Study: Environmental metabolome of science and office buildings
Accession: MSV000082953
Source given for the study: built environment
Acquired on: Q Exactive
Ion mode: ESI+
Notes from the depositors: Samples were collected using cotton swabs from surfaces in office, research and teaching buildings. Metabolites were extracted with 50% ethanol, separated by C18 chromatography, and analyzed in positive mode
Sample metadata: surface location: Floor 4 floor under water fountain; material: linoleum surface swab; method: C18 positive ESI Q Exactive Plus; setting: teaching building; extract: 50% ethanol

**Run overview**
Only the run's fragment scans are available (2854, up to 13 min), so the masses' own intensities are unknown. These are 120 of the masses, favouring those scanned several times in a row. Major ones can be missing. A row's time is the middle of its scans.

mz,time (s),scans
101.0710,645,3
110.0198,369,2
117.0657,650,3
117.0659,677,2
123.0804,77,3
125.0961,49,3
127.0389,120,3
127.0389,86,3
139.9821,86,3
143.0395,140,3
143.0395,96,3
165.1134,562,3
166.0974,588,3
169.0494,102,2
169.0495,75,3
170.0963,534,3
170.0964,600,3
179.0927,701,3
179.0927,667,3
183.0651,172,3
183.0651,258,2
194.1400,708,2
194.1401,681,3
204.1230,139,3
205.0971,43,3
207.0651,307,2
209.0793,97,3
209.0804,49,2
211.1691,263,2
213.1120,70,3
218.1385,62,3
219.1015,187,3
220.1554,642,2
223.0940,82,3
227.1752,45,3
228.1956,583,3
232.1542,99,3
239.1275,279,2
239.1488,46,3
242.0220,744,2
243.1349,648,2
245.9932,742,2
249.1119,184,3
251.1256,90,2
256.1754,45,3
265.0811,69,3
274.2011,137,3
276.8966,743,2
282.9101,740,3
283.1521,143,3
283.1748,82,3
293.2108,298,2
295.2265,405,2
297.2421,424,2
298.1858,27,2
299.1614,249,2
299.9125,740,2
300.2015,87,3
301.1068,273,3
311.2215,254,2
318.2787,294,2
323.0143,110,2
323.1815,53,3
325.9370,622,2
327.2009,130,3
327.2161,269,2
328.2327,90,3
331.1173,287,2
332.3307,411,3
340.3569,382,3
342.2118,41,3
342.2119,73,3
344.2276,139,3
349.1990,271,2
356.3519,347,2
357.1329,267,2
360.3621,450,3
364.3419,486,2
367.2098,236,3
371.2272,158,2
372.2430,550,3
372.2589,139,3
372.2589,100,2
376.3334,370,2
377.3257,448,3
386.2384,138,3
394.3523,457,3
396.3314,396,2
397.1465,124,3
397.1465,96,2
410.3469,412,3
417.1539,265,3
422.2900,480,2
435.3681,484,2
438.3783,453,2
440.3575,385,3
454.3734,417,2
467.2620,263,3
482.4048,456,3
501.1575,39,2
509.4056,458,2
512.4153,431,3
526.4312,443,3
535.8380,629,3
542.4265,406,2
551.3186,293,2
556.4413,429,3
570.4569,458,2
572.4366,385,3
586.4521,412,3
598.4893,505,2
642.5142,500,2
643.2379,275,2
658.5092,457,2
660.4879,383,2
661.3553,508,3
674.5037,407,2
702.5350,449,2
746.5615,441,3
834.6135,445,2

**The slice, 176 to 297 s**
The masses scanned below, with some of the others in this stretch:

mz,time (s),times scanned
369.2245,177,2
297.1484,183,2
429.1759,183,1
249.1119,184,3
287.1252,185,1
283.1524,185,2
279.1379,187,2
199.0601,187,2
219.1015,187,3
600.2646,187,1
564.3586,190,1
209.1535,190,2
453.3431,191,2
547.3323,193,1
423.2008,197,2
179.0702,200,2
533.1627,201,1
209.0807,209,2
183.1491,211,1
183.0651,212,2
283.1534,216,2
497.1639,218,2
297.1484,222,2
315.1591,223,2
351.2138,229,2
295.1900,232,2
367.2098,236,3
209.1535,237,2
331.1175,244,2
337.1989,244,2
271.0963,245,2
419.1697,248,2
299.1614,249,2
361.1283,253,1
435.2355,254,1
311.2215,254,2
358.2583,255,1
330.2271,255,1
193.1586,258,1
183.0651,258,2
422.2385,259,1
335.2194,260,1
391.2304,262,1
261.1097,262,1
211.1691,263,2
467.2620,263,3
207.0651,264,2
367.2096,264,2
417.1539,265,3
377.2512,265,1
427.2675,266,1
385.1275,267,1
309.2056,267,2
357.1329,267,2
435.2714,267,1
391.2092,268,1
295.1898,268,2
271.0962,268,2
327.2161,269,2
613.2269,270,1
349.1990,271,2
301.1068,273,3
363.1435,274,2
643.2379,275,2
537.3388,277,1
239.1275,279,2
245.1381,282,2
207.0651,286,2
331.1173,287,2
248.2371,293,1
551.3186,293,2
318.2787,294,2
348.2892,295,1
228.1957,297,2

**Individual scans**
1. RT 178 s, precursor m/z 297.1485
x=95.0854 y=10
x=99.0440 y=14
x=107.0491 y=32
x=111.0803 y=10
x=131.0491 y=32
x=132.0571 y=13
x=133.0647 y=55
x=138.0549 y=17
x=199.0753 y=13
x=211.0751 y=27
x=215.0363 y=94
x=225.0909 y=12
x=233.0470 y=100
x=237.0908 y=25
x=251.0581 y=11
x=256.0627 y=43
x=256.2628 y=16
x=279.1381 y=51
C19H21O3+; most likely C19H20O3 as [M+H]+. No structure assigned.
Peak formulas, by exact mass:
279.1381 C19H19O2+ (H2O lost)
237.0908 C16H13O2+ (C3H8O lost)
225.0909 C15H13O2+ (C4H8O lost)
211.0751 C14H11O2+ (C5H10O lost)
199.0753 C13H11O2+ (C6H10O lost)
133.0647 C9H9O+ (C10H12O2 lost)
132.0571 C9H8O+•
131.0491 C9H7O+ (C10H14O2 lost)
111.0803 C7H11O+ (C12H10O2 lost)
107.0491 C7H7O+ (C12H14O2 lost)
99.0440 C5H7O2+ (C14H14O lost)
95.0854 C7H11+

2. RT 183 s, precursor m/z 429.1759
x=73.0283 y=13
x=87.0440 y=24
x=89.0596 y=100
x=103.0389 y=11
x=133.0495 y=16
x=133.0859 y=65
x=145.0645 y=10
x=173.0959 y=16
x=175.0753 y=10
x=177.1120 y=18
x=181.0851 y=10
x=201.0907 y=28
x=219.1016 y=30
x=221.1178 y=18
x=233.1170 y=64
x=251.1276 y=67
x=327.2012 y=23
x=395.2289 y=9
Tentative composition C20H29O10+. This ion alone may not settle the call.
Peak formulas, by exact mass:
251.1276 C14H19O4+ (C6H10O6 lost)
233.1170 C14H17O3+ (C6H12O7 lost)
221.1178 C13H17O3+
219.1016 C13H15O3+
201.0907 C13H13O2+
181.0851 C10H13O3+
177.1120 C8H17O4+
175.0753 C11H11O2+
173.0959 C12H13O+
145.0645 C10H9O+
133.0859 C6H13O3+
133.0495 C5H9O4+
103.0389 C4H7O3+
89.0596 C4H9O2+
87.0440 C4H7O2+
73.0283 C3H5O2+

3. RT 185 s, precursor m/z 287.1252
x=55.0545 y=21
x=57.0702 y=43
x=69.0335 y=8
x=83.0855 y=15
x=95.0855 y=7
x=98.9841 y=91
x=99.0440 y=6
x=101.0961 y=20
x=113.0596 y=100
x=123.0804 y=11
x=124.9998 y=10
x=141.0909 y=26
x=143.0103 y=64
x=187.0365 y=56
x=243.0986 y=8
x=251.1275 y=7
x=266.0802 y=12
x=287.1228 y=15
Composition C15H20NaO4+; not identified further. This ion alone may not settle the call.
Peak formulas, by exact mass:
287.1228 precursor
251.1275 C14H19O4+ (CHNa lost)
243.0986 C13H16NaO3+ (C2H4O lost)
187.0365 C9H8NaO3+ (C6H12O lost)
143.0103 C7H4NaO2+ (C8H16O2 lost)
141.0909 C8H13O2+ (C7H7NaO2 lost)
123.0804 C8H11O+ (C7H9NaO3 lost)
113.0596 C6H9O2+ (C9H11NaO2 lost)
101.0961 C6H13O+ (C9H7NaO3 lost)
99.0440 C5H7O2+ (C10H13NaO2 lost)
95.0855 C7H11+ (C8H9NaO4 lost)
83.0855 C6H11+
69.0335 C4H5O+
57.0702 C4H9+
55.0545 C4H7+

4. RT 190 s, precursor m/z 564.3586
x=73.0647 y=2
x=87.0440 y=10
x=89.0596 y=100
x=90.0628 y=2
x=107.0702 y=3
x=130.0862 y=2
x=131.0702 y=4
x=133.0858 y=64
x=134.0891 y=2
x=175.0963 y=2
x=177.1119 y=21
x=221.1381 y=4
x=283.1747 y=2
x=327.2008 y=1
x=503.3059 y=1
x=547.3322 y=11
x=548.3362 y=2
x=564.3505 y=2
[M+NH4]+, C24H50O13, OCCOCCOCCOCCOCCOCCOCCOCCOCCOCCOCCOCCO, dodecaethylene glycol [level 2] A positional isomer or stereoisomer could give the same spectrum. Compound class: Organooxygen compounds.
Peak formulas, by exact mass:
547.3322 C24H51O13+ (NH3 lost)
503.3059 C22H47O12+ (C2H7NO lost)
221.1381 C10H21O5+
177.1119 C8H17O4+
175.0963 C8H15O4+
133.0858 C6H13O3+
131.0702 C6H11O3+
89.0596 C4H9O2+
87.0440 C4H7O2+
73.0647 C4H9O+

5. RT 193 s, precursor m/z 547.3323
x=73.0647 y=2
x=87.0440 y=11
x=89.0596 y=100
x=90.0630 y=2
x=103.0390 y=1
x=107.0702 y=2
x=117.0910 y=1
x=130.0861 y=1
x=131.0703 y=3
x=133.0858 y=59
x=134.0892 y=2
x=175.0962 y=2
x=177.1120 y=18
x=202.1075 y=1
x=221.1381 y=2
Elutes with scan 4, and the two masses fit one molecule, C24H50O13, as [M+NH4]+ there and [M+H]+ here. The ion is then C24H51O13+.
Peak formulas, by exact mass:
177.1120 C8H17O4+
133.0858 C6H13O3+
89.0596 C4H9O2+
87.0440 C4H7O2+

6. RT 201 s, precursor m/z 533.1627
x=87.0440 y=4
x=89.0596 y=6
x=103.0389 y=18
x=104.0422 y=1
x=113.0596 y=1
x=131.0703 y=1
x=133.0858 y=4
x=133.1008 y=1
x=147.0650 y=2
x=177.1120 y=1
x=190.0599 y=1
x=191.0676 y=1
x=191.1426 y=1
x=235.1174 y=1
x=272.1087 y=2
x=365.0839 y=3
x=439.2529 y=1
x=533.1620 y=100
C24H30NaO12+; most likely C24H30O12 as [M+Na]+. No structure assigned. Likely class: Tannins.
Peak formulas, by exact mass:
533.1620 precursor
365.0839 C15H18NaO9+ (C9H12O3 lost)
235.1174 C10H19O6+
191.1426 C13H19O+
191.0676 C9H12NaO3+
177.1120 C8H17O4+
147.0650 C6H11O4+
133.1008 C10H13+
133.0858 C6H13O3+
131.0703 C6H11O3+
113.0596 C6H9O2+
103.0389 C4H7O3+
89.0596 C4H9O2+
87.0440 C4H7O2+

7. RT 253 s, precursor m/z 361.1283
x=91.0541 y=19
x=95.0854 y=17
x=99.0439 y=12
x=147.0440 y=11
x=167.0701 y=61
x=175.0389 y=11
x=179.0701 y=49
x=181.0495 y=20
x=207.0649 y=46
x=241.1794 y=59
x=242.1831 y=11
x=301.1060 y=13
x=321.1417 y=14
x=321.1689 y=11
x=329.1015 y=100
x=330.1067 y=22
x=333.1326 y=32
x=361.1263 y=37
C19H21O7+; most likely C19H20O7 as [M+H]+. No structure assigned.
Peak formulas, by exact mass:
361.1263 precursor
333.1326 C18H21O6+ (CO lost)
329.1015 C18H17O6+ (CH4O lost)
301.1060 C17H17O5+ (C2H4O2 lost)
207.0649 C11H11O4+ (C8H10O3 lost)
181.0495 C9H9O4+ (C10H12O3 lost)
179.0701 C10H11O3+ (C9H10O4 lost)
175.0389 C10H7O3+ (C9H14O4 lost)
167.0701 C9H11O3+ (C10H10O4 lost)
147.0440 C9H7O2+
99.0439 C5H7O2+
95.0854 C7H11+
91.0541 C7H7+

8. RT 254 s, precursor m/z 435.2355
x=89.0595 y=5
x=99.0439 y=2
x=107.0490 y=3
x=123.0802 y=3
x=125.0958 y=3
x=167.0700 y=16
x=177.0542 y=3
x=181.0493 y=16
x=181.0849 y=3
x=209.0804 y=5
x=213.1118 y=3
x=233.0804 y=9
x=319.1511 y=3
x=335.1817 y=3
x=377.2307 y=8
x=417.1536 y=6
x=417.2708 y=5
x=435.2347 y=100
Tentative composition C22H36NaO7+.
Peak formulas, by exact mass:
435.2347 precursor
335.1817 C17H28NaO5+ (C5H8O2 lost)
319.1511 C16H24NaO5+ (C6H12O2 lost)
233.0804 C13H13O4+
213.1118 C11H17O4+
209.0804 C11H13O4+
181.0849 C10H13O3+
181.0493 C9H9O4+
177.0542 C10H9O3+
167.0700 C9H11O3+
125.0958 C8H13O+
123.0802 C8H11O+
107.0490 C7H7O+
99.0439 C5H7O2+
89.0595 C4H9O2+

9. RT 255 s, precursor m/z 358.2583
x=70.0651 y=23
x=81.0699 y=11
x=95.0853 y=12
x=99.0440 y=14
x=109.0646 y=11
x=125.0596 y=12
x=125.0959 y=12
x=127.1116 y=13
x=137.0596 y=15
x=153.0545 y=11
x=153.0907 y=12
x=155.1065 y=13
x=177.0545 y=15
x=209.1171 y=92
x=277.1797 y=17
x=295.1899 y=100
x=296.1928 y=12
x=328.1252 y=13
Tentative composition C19H36NO5+.
Peak formulas, by exact mass:
295.1899 C17H27O4+
277.1797 C17H25O3+
177.0545 C10H9O3+
155.1065 C9H15O2+
153.0907 C9H13O2+
153.0545 C8H9O3+
137.0596 C8H9O2+
127.1116 C8H15O+
125.0959 C8H13O+
125.0596 C7H9O2+
109.0646 C7H9O+
99.0440 C5H7O2+
95.0853 C7H11+
81.0699 C6H9+

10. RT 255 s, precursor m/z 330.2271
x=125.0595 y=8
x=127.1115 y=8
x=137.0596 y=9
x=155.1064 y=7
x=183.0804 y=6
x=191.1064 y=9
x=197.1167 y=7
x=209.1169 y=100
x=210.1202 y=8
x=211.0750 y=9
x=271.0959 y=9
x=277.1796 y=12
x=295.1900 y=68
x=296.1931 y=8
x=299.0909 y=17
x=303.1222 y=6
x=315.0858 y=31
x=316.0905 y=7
C17H32NO5+; most likely C17H28O5 as [M+NH4]+. No structure assigned. Much of the strong signal is not assigned to this ion.

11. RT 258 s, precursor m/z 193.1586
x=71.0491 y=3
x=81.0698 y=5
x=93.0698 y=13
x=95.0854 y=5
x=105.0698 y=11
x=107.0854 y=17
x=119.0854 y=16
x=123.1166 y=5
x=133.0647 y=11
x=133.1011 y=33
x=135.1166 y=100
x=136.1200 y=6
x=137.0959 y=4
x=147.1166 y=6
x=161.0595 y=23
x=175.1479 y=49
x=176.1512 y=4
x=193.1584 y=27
C13H21O+; most likely C13H20O as [M+H]+. No structure assigned.
Peak formulas, by exact mass:
193.1584 precursor
175.1479 C13H19+ (H2O lost)
147.1166 C11H15+ (C2H6O lost)
137.0959 C9H13O+ (C4H8 lost)
135.1166 C10H15+ (C3H6O lost)
133.1011 C10H13+ (C3H8O lost)
123.1166 C9H15+ (C4H6O lost)
119.0854 C9H11+ (C4H10O lost)
107.0854 C8H11+ (C5H10O lost)
105.0698 C8H9+ (C5H12O lost)
95.0854 C7H11+ (C6H10O lost)
93.0698 C7H9+ (C6H12O lost)
81.0698 C6H9+ (C7H12O lost)

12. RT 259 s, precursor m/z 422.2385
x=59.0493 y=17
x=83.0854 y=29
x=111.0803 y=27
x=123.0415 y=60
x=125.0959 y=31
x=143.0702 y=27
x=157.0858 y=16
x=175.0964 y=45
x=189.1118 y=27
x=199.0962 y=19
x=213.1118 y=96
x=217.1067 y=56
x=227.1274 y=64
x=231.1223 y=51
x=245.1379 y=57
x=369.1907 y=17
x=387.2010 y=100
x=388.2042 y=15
Tentative composition C19H36NO9+.
Peak formulas, by exact mass:
387.2010 C19H31O8+ (H2O + NH3 lost)
369.1907 C19H29O7+ (2 H2O + NH3 lost)
245.1379 C12H21O5+ (C7H15NO4 lost)
231.1223 C11H19O5+ (C8H17NO4 lost)
227.1274 C12H19O4+ (C7H17NO5 lost)
217.1067 C10H17O5+
213.1118 C11H17O4+
199.0962 C10H15O4+
189.1118 C9H17O4+
175.0964 C8H15O4+
157.0858 C8H13O3+
143.0702 C7H11O3+
125.0959 C8H13O+
111.0803 C7H11O+
83.0854 C6H11+
59.0493 C3H7O+

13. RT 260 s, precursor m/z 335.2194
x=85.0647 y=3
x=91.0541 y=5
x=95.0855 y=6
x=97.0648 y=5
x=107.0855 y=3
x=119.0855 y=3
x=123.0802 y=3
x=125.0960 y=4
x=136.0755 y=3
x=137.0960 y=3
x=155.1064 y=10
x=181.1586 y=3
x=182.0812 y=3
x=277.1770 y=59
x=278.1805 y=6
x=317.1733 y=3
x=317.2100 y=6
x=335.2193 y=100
Tentative composition C18H32NaO4+. This spectrum alone may not be enough to confirm it.
Peak formulas, by exact mass:
335.2193 precursor
277.1770 C15H26NaO3+ (C3H6O lost)
181.1586 C12H21O+ (C6H11NaO3 lost)
155.1064 C9H15O2+ (C9H17NaO2 lost)
137.0960 C9H13O+ (C9H19NaO3 lost)
125.0960 C8H13O+
123.0802 C8H11O+
119.0855 C9H11+
107.0855 C8H11+
97.0648 C6H9O+
95.0855 C7H11+
91.0541 C7H7+
85.0647 C5H9O+

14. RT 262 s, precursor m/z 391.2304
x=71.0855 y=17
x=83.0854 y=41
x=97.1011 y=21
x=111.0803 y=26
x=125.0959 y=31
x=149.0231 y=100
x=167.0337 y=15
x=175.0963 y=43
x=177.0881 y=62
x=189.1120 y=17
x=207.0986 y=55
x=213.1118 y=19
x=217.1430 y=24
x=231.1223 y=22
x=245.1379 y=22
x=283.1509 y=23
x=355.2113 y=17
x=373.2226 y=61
Fragments with one fitting formula: 125.0959 C8H13O+, 111.0803 C7H11O+, 97.1011 C7H13+, 83.0854 C6H11+, 71.0855 C5H11+.

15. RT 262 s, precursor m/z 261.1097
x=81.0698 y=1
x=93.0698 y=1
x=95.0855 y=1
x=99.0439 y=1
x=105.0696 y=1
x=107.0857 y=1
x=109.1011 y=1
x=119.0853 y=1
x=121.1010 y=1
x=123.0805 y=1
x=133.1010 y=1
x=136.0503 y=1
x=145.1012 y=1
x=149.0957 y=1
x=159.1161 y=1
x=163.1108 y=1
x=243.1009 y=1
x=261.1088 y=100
C13H18NaO4+; most likely C13H18O4 as [M+Na]+. No structure assigned.
Peak formulas, by exact mass:
261.1088 precursor
163.1108 C11H15O+ (C2H3NaO3 lost)
159.1161 C12H15+ (CH3NaO4 lost)
149.0957 C10H13O+ (C3H5NaO3 lost)
145.1012 C11H13+ (C2H5NaO4 lost)
133.1010 C10H13+ (C3H5NaO4 lost)
123.0805 C8H11O+ (C5H7NaO3 lost)
121.1010 C9H13+ (C4H5NaO4 lost)
119.0853 C9H11+ (C4H7NaO4 lost)
109.1011 C8H13+ (C5H5NaO4 lost)
107.0857 C8H11+ (C5H7NaO4 lost)
105.0696 C8H9+ (C5H9NaO4 lost)
99.0439 C5H7O2+ (C8H11NaO2 lost)
95.0855 C7H11+ (C6H7NaO4 lost)
93.0698 C7H9+ (C6H9NaO4 lost)
81.0698 C6H9+ (C7H9NaO4 lost)

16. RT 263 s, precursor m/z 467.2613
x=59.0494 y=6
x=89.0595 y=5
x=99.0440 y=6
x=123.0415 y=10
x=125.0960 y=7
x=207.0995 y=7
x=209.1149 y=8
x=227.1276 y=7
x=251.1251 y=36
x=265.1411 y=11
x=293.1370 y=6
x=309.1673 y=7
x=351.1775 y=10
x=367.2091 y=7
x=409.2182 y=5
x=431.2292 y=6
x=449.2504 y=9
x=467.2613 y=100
C23H40NaO8+; most likely C23H40O8 as [M+Na]+. No structure assigned. A better scan would help confirm this.
Peak formulas, by exact mass:
467.2613 precursor
449.2504 C23H38NaO7+ (H2O lost)
409.2182 C20H34NaO7+ (C3H6O lost)
367.2091 C18H32NaO6+ (C5H8O2 lost)
351.1775 C17H28NaO6+ (C6H12O2 lost)
309.1673 C15H26NaO5+ (C8H14O3 lost)
265.1411 C13H22NaO4+
251.1251 C12H20NaO4+
227.1276 C12H19O4+
209.1149 C10H18NaO3+
207.0995 C10H16NaO3+
125.0960 C8H13O+
123.0415 C5H8NaO2+
99.0440 C5H7O2+
89.0595 C4H9O2+
59.0494 C3H7O+

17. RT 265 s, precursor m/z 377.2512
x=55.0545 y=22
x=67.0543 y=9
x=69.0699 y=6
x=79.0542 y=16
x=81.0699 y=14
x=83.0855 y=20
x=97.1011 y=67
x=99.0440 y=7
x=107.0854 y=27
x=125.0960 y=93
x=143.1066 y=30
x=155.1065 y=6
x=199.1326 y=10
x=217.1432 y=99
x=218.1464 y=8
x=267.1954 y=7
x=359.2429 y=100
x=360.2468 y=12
Tentative composition C19H37O7+.
Peak formulas, by exact mass:
359.2429 C19H35O6+ (H2O lost)
267.1954 C16H27O3+
217.1432 C11H21O4+ (C8H16O3 lost)
199.1326 C11H19O3+ (C8H18O4 lost)
155.1065 C9H15O2+
143.1066 C8H15O2+
125.0960 C8H13O+
107.0854 C8H11+
99.0440 C5H7O2+
97.1011 C7H13+
83.0855 C6H11+
81.0699 C6H9+
79.0542 C6H7+
69.0699 C5H9+
67.0543 C5H7+
55.0545 C4H7+

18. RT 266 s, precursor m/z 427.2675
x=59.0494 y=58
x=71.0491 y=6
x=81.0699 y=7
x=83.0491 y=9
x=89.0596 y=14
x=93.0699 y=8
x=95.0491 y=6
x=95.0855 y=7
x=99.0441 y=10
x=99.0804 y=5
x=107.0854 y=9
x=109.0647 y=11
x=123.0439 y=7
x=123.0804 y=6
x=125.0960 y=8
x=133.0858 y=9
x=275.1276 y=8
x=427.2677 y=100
Fragments with one fitting formula: 133.0858 C6H13O3+, 125.0960 C8H13O+, 123.0804 C8H11O+, 123.0439 C7H7O2+, 109.0647 C7H9O+, 107.0854 C8H11+, 99.0804 C6H11O+, 99.0441 C5H7O2+, 95.0855 C7H11+, 95.0491 C6H7O+, 93.0699 C7H9+, 89.0596 C4H9O2+, 83.0491 C5H7O+, 81.0699 C6H9+, 71.0491 C4H7O+, 59.0494 C3H7O+. Candidate ion formulas, none certain: C23H39O7+ 0.34.

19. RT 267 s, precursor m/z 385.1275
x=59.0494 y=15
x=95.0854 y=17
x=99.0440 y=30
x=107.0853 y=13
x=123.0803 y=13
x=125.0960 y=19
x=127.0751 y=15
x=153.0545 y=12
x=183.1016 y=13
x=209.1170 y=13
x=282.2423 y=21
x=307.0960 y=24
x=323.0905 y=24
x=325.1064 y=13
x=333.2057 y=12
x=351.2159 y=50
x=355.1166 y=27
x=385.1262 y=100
Composition C21H21O7+; not identified further. A better scan would help confirm this.
Peak formulas, by exact mass:
385.1262 precursor
355.1166 C20H19O6+ (CH2O lost)
325.1064 C19H17O5+ (C2H4O2 lost)
323.0905 C19H15O5+ (C2H6O2 lost)
307.0960 C19H15O4+ (C2H6O3 lost)
183.1016 C10H15O3+
153.0545 C8H9O3+
127.0751 C7H11O2+
125.0960 C8H13O+
123.0803 C8H11O+
107.0853 C8H11+
99.0440 C5H7O2+
95.0854 C7H11+
59.0494 C3H7O+

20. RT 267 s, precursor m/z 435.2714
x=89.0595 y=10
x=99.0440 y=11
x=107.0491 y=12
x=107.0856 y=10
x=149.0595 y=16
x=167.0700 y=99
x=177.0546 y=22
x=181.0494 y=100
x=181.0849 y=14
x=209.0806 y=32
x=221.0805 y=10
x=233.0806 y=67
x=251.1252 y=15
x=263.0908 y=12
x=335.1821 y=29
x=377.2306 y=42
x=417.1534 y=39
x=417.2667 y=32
Fragments with one fitting formula: 107.0856 C8H11+, 107.0491 C7H7O+, 99.0440 C5H7O2+, 89.0595 C4H9O2+.

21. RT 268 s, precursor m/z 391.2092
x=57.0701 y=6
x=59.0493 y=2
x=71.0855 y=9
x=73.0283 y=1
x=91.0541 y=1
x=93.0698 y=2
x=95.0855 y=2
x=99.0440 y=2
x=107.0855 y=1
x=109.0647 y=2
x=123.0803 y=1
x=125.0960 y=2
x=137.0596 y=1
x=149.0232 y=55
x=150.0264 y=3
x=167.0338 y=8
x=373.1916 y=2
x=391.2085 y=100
Tentative composition C20H32NaO6+.
Peak formulas, by exact mass:
391.2085 precursor
167.0338 C8H7O4+
149.0232 C8H5O3+
71.0855 C5H11+
57.0701 C4H9+

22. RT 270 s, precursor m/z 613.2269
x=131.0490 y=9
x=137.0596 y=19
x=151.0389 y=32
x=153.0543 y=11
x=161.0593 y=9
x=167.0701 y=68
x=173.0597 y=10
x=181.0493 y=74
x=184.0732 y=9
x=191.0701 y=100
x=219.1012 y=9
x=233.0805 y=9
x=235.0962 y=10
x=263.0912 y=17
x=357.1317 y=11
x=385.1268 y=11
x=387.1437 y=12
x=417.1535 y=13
C32H37O12+; most likely C32H36O12 as [M+H]+. No structure assigned. Likely class: Furanoid lignans.
Peak formulas, by exact mass:
417.1535 C22H25O8+ (C10H12O4 lost)
387.1437 C21H23O7+
385.1268 C21H21O7+
263.0912 C14H15O5+
235.0962 C13H15O4+
233.0805 C13H13O4+
219.1012 C13H15O3+
191.0701 C11H11O3+
181.0493 C9H9O4+
173.0597 C11H9O2+
167.0701 C9H11O3+
161.0593 C10H9O2+
153.0543 C8H9O3+
151.0389 C8H7O3+
137.0596 C8H9O2+
131.0490 C9H7O+

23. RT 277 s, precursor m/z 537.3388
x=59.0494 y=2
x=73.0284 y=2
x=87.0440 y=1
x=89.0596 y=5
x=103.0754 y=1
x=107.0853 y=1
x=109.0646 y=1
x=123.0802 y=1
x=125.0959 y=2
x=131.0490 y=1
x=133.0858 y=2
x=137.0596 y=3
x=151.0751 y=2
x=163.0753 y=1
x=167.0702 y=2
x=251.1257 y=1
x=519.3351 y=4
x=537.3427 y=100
Fragments with one fitting formula: 167.0702 C9H11O3+, 137.0596 C8H9O2+, 133.0858 C6H13O3+, 125.0959 C8H13O+, 123.0802 C8H11O+, 109.0646 C7H9O+, 107.0853 C8H11+, 103.0754 C5H11O2+, 89.0596 C4H9O2+, 87.0440 C4H7O2+, 73.0284 C3H5O2+, 59.0494 C3H7O+.

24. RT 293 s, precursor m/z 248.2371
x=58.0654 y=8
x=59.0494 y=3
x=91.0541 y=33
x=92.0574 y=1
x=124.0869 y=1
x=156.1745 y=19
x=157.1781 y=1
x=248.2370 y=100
Composition C17H30N+; not identified further. Likely class: Benzene and substituted derivatives.
Peak formulas, by exact mass:
248.2370 precursor
156.1745 C10H22N+ (C7H8 lost)
91.0541 C7H7+ (C10H23N lost)
58.0654 C3H8N+ (C14H22 lost)

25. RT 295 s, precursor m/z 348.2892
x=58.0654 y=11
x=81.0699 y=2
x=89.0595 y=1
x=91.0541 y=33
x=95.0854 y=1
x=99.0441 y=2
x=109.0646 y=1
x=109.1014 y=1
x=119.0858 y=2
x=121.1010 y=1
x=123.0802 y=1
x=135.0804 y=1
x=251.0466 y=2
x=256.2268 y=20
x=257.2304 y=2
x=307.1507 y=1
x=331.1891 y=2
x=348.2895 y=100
C22H38NO2+; most likely C22H38NO2 as [M]+. No structure assigned.
Peak formulas, by exact mass:
348.2895 precursor
256.2268 C15H30NO2+ (C7H8 lost)
123.0802 C8H11O+
119.0858 C9H11+
109.0646 C7H9O+
99.0441 C5H7O2+
95.0854 C7H11+
91.0541 C7H7+
81.0699 C6H9+
58.0654 C3H8N+
Structure candidates for C22H38NO2 [M]+, most likely first:
C[N+](C)(CCCCCCCCCCCCC(=O)O)Cc1ccccc1 (in silico) 19%
not listed 81%

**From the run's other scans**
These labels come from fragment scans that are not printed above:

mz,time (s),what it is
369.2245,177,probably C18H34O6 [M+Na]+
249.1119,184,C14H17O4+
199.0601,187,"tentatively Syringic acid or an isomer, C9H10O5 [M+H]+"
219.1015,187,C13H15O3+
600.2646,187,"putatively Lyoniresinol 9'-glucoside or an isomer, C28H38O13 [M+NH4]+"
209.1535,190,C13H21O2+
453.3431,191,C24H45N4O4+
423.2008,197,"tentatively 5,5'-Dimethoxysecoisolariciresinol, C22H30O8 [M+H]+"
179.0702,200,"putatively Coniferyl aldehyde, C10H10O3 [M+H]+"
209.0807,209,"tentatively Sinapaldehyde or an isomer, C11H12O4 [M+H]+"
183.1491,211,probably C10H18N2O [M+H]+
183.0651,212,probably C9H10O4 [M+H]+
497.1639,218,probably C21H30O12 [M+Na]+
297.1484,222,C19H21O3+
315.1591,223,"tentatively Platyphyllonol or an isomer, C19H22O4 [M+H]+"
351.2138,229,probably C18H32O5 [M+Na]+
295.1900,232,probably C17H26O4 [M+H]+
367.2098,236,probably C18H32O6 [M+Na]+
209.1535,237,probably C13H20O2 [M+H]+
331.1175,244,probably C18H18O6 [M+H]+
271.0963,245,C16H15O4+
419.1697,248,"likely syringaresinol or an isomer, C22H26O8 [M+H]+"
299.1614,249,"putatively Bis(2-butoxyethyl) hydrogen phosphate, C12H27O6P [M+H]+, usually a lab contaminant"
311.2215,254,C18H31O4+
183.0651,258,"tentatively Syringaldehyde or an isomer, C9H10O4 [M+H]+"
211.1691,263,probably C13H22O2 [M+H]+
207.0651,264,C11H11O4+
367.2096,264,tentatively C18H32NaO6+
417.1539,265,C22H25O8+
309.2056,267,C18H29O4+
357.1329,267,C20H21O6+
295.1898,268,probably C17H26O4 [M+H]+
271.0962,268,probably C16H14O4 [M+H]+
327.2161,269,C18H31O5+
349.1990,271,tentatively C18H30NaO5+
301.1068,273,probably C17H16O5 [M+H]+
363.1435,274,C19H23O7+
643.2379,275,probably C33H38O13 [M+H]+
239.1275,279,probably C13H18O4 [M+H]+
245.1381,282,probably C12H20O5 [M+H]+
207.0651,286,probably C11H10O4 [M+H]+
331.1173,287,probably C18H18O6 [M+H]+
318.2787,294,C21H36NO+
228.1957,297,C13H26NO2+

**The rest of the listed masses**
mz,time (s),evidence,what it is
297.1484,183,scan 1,probably C19H20O3 [M+H]+
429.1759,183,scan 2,tentatively C20H29O10+
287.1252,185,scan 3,probably C15H20NaO4+
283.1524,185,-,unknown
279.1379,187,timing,probably [M+H-H2O]+ of the molecule that gives 297.1484 (C19H20O3)
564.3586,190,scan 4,"putatively dodecaethylene glycol, C24H50O13 [M+NH4]+, usually a lab contaminant"
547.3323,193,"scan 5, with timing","probably [M+H]+ of the molecule that gives 564.3586 (putatively dodecaethylene glycol), usually a lab contaminant"
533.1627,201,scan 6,probably C24H30O12 [M+Na]+
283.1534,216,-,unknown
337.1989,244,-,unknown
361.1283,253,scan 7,probably C19H20O7 [M+H]+
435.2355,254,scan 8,tentatively C22H36NaO7+
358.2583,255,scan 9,tentatively C19H36NO5+
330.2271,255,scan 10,probably C17H28O5 [M+NH4]+ (the spectrum may be mixed)
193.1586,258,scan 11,probably C13H20O [M+H]+
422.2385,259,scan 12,tentatively C19H36NO9+
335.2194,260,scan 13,tentatively C18H32NaO4+
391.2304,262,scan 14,unknown
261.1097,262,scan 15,probably C13H18O4 [M+Na]+
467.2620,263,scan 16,probably C23H40O8 [M+Na]+
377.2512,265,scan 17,tentatively C19H37O7+
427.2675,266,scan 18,unknown
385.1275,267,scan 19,probably C21H21O7+
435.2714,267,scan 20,unknown
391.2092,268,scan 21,tentatively C20H32NaO6+
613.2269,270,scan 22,probably C32H36O12 [M+H]+
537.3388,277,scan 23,unknown
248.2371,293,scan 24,C17H30N+
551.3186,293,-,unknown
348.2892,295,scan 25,probably C22H38NO2 [M]+

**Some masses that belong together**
- At 183 s, 2 masses probably come from one molecule, C19H20O3: 297.1484 [M+H]+ and 279.1379 [M+H-H2O]+.
- At 190 s, 2 masses probably come from one molecule, putatively dodecaethylene glycol (C24H50O13), usually a lab contaminant: 564.3586 [M+NH4]+ and 547.3323 [M+H]+.